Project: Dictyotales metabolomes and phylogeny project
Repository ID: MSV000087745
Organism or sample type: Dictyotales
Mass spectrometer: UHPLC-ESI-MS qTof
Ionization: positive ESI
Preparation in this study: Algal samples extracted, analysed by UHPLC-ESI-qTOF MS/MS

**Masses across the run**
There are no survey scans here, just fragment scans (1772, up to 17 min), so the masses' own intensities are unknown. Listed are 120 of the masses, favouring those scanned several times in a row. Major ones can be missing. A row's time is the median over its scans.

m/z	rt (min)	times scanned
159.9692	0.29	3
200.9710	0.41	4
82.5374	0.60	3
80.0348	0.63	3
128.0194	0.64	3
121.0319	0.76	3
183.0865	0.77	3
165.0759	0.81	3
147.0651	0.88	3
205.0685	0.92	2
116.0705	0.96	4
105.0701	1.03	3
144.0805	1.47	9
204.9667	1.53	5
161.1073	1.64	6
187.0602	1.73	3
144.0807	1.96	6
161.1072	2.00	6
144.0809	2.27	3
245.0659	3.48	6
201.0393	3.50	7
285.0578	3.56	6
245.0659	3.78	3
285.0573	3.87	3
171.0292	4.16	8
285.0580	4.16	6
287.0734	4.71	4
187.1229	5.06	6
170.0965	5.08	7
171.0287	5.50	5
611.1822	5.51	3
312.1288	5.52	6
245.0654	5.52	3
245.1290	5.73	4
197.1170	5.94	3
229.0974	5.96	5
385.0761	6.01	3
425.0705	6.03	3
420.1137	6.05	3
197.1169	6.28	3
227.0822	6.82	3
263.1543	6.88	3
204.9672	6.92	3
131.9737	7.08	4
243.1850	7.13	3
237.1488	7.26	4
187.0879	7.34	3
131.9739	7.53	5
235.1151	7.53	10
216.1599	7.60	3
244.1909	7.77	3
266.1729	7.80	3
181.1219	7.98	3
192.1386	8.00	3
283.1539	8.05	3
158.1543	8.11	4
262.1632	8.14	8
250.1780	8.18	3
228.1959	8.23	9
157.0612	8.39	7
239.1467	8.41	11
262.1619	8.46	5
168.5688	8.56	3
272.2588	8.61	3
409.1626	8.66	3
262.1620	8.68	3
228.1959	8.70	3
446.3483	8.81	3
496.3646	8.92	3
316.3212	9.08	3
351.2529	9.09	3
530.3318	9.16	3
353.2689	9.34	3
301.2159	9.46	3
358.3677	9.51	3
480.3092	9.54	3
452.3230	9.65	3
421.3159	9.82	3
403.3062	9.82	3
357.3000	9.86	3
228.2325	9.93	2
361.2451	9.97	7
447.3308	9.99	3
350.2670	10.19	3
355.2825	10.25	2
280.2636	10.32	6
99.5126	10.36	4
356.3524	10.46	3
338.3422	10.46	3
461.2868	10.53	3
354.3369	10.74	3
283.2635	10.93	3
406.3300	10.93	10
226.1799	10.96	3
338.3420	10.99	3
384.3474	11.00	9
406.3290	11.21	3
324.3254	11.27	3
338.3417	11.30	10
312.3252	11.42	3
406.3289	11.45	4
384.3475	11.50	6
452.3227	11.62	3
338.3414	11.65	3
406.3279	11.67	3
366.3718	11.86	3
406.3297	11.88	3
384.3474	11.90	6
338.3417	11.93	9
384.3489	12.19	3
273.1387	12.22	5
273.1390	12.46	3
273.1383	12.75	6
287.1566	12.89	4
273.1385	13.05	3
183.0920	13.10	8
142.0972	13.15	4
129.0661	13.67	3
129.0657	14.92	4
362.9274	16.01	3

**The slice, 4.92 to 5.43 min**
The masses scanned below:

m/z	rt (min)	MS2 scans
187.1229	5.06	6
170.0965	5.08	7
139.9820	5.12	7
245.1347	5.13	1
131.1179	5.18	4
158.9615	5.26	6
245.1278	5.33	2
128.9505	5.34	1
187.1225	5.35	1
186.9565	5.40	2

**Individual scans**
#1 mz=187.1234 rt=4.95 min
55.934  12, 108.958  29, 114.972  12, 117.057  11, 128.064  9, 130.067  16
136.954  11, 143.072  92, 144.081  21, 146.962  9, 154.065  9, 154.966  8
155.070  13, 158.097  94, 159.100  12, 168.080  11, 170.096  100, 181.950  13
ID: Tentatively Tetrahydroharman, CC1NCCc2c1[nH]c1ccccc21 (C12H14N2, [M+H]+). Estimated probability 0.58.
Possible structures for C12H14N2 [M+H]+ (probability): Tetrahydroharman, CC1NCCc2c1[nH]c1ccccc21 0.58 | 1-methyl-2,3,4,5-tetrahydro-1H-pyrido[4,3-b]indole, CC1NCCc2[nH]c3ccccc3c21 0.06 | none of these 0.36
Peak formulas, by exact mass: 170.096 C12H12N+ loss of NH3 | 158.097 C11H12N+ loss of CH3N | 144.081 C10H10N+ loss of C2H5N | 143.072 C10H9N+• | 117.057 C8H7N+•

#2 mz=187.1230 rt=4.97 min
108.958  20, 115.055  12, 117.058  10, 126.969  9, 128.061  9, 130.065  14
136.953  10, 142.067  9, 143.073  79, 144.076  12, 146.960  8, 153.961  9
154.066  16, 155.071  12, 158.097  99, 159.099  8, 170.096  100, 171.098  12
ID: Tentatively Tetrahydroharman, CC1NCCc2c1[nH]c1ccccc21 (C12H14N2, [M+H]+). Estimated probability 0.59.
Possible structures for C12H14N2 [M+H]+ (probability): Tetrahydroharman, CC1NCCc2c1[nH]c1ccccc21 0.59 | 1-methyl-2,3,4,5-tetrahydro-1H-pyrido[4,3-b]indole, CC1NCCc2[nH]c3ccccc3c21 0.06 | none of these 0.35
Peak formulas, by exact mass: 170.096 C12H12N+ loss of NH3 | 158.097 C11H12N+ loss of CH3N | 143.073 C10H9N+• | 130.065 C9H8N+ loss of C3H7N | 115.055 C9H7+ loss of C3H8N2

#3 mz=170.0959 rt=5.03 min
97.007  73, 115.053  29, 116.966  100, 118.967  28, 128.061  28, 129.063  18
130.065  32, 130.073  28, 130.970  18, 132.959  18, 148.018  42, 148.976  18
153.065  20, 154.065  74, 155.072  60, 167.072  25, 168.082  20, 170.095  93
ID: Appears at about the same time as scan 1, and together they fit one molecule, C12H14N2, as [M+H]+ there and [M+H-NH3]+ here. Without that clue: Fragments with one fitting formula: 130.065 C9H8N+. No confident formula. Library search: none.

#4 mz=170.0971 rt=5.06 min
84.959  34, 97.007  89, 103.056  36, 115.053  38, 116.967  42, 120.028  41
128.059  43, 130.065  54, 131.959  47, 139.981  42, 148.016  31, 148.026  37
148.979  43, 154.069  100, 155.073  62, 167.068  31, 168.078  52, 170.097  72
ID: Elutes with scan 1, and together they fit one molecule, C12H14N2, as [M+H]+ there and [M+H-NH3]+ here. So this ion is probably C12H12N+.

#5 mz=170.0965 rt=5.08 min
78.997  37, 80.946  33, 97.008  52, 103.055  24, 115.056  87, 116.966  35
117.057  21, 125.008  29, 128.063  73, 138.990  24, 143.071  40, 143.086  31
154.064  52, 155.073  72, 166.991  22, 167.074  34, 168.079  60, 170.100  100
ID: Elutes with scan 1, and the two masses fit one molecule, C12H14N2, as [M+H]+ there and [M+H-NH3]+ here. Going by this scan only: Neutral losses: HCN to 143.086. Fragments with one fitting formula: 143.086 C11H11+, 103.055 C8H7+. No confident formula. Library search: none.

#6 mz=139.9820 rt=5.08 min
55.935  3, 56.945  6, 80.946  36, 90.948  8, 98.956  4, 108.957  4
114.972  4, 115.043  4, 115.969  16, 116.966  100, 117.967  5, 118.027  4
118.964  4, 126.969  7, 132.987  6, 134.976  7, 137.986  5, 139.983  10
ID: Reads as inorganic or metal-containing ion. Estimated probability 0.65.

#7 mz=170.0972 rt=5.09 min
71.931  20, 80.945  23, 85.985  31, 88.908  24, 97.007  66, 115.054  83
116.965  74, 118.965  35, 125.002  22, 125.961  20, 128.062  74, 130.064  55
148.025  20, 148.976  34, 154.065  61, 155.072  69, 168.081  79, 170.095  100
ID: Elutes with scan 1, and together they fit one molecule, C12H14N2, as [M+H]+ there and [M+H-NH3]+ here. Going by this scan only: Fragments with one fitting formula: 115.054 C9H7+. No confident formula. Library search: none.

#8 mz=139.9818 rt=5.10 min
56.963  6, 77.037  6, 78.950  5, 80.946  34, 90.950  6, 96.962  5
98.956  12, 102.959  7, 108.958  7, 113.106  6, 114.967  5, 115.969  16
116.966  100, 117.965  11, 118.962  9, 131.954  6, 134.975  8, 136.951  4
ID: Reads as inorganic or metal-containing ion. Estimated probability 0.65.

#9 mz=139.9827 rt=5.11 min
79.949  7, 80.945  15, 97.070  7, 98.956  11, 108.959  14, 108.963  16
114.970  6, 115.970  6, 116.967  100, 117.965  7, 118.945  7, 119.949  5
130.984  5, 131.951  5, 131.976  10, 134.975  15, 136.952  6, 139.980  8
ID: Reads as inorganic or metal-containing ion. Estimated probability 0.80.

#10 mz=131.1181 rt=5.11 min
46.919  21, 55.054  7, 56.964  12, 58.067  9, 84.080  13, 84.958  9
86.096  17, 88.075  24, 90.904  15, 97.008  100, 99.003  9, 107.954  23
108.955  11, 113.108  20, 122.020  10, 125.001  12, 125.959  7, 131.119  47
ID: Tentative composition C6H15N2O+. Much of the strong signal is not assigned to this ion.

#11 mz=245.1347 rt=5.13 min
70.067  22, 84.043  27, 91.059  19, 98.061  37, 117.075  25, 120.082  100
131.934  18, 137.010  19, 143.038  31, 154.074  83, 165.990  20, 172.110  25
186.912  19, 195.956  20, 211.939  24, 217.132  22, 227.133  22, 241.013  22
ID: No confident formula. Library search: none.

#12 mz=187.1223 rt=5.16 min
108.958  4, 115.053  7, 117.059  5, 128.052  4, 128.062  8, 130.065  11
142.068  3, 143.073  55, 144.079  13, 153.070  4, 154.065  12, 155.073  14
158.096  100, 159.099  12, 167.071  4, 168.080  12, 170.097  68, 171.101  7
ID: Tentatively Tetrahydroharman, CC1NCCc2c1[nH]c1ccccc21 (C12H14N2, [M+H]+). Estimated probability 0.62.
Possible structures for C12H14N2 [M+H]+ (probability): Tetrahydroharman, CC1NCCc2c1[nH]c1ccccc21 0.62 | 1-methyl-2,3,4,5-tetrahydro-1H-pyrido[4,3-b]indole, CC1NCCc2[nH]c3ccccc3c21 0.06 | none of these 0.32
Peak formulas, by exact mass: 170.097 C12H12N+ loss of NH3 | 158.096 C11H12N+ loss of CH3N | 155.073 C11H9N+• | 143.073 C10H9N+• | 130.065 C9H8N+ loss of C3H7N

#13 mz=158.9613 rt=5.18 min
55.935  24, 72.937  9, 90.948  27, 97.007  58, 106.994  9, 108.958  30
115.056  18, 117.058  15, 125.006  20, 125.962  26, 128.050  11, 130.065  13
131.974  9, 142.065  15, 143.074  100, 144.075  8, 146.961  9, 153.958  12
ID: Reads as salt cluster ion. A better scan would help confirm this. Estimated probability 0.78.

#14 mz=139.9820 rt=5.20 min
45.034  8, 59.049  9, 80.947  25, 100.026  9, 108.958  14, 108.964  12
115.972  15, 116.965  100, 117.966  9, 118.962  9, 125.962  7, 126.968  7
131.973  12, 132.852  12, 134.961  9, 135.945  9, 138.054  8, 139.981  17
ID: Reads as inorganic or metal-containing ion. Estimated probability 0.65.

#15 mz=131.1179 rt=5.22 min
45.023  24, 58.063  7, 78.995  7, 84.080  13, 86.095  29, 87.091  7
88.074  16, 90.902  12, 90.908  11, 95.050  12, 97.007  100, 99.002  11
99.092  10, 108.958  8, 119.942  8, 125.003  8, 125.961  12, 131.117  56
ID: Tentative composition C6H15N2O+. Much of the strong signal is not assigned to this ion.

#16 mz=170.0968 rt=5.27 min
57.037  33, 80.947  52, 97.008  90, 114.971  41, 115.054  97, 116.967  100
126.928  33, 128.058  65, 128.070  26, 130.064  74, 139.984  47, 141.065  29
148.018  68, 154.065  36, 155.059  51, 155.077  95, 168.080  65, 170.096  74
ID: This mass peaks at the same time as that of scan 1, and together they fit one molecule, C12H14N2, as [M+H]+ there and [M+H-NH3]+ here. So this ion is probably C12H12N+.

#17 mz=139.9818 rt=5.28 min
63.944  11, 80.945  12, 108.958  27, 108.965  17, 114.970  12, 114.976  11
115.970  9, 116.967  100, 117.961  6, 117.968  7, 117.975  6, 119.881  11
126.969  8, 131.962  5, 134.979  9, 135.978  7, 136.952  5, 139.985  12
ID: Reads as inorganic or metal-containing ion. Estimated probability 0.65.

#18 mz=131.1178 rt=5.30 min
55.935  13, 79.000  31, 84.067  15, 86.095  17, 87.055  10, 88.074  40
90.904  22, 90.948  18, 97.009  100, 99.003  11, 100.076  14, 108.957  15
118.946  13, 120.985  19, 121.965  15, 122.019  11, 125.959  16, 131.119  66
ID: Tentative composition C6H15N2O+. Much of the strong signal is not assigned to this ion.

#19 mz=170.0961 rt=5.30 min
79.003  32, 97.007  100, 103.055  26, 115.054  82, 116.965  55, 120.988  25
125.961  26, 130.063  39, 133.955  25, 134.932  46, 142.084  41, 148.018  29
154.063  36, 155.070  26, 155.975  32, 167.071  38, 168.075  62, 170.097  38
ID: This mass peaks at the same time as that of scan 1, and the two masses fit one molecule, C12H14N2, as [M+H]+ there and [M+H-NH3]+ here. That would make the ion C12H12N+.

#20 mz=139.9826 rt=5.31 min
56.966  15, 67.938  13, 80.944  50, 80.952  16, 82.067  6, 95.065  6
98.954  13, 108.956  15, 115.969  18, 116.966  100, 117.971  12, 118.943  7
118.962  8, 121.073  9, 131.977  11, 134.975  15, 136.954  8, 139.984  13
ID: Reads as inorganic or metal-containing ion. Estimated probability 0.65.

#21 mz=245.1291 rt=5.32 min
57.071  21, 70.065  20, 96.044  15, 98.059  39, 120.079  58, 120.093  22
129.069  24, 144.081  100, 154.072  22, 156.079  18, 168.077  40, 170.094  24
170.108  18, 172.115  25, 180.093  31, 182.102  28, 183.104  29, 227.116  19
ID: The ion is C14H17N2O2+. A better scan would help confirm this.

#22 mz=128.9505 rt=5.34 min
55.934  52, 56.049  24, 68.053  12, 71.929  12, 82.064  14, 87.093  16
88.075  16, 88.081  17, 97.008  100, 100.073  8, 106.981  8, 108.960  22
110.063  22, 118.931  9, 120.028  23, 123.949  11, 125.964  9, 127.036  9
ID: Tentative composition C2H3Cl2O2+. A better scan would help confirm this. Much of the strong signal is not assigned to this ion.

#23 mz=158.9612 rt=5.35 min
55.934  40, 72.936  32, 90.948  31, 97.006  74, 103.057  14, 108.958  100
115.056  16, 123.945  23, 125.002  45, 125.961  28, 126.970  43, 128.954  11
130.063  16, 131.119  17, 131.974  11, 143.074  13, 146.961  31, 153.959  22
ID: Reads as inorganic or metal-containing ion. Estimated probability 0.80.

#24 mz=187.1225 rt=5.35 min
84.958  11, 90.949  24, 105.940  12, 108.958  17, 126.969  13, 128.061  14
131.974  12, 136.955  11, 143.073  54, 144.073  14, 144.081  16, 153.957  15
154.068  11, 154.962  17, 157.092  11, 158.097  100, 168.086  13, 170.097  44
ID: Likely formula C12H14N2 ([M+H]+, ion C12H15N2+).

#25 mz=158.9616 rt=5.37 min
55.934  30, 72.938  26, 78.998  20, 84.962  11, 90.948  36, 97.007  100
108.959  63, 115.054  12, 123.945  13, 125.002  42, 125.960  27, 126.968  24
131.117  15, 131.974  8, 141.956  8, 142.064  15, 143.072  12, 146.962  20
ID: Reads as salt cluster ion. Estimated probability 0.80.

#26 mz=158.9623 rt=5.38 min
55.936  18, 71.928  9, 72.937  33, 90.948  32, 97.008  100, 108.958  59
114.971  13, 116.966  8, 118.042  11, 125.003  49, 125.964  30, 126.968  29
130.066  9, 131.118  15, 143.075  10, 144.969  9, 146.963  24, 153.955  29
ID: Reads as salt cluster ion. Estimated probability 0.80.

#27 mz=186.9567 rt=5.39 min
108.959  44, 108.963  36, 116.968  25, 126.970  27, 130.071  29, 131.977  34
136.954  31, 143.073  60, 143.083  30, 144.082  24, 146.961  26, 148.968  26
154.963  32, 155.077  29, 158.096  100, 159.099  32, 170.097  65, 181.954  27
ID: Reads as inorganic or metal-containing ion. A better scan would help confirm this. Estimated probability 0.77.

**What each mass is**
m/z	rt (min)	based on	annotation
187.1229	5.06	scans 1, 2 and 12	tentatively Tetrahydroharman, C12H14N2 [M+H]+
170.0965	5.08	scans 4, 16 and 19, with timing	probably [M+H-NH3]+ of the molecule that gives 187.1229 (tentatively Tetrahydroharman)
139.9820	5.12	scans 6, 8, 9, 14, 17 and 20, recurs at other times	probably an inorganic or metal-containing ion (perhaps background, or a peak's tail)
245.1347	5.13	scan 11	unassigned
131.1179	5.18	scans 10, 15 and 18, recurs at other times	tentatively C6H15N2O+ (the spectrum may be mixed) (perhaps background, or a peak's tail)
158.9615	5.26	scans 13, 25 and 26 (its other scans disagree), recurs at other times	probably a salt cluster ion (perhaps background, or a peak's tail)
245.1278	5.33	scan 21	probably C14H17N2O2+
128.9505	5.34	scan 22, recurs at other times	tentatively C2H3Cl2O2+ (the spectrum may be mixed) (perhaps background, or a peak's tail)
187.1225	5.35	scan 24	probably C12H14N2 [M+H]+
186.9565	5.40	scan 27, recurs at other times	probably an inorganic or metal-containing ion (perhaps background, or a peak's tail)

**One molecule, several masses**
- At 5.06 min, 2 masses probably come from one molecule, tentatively Tetrahydroharman (C12H14N2): 187.1229 [M+H]+ and 170.0965 [M+H-NH3]+.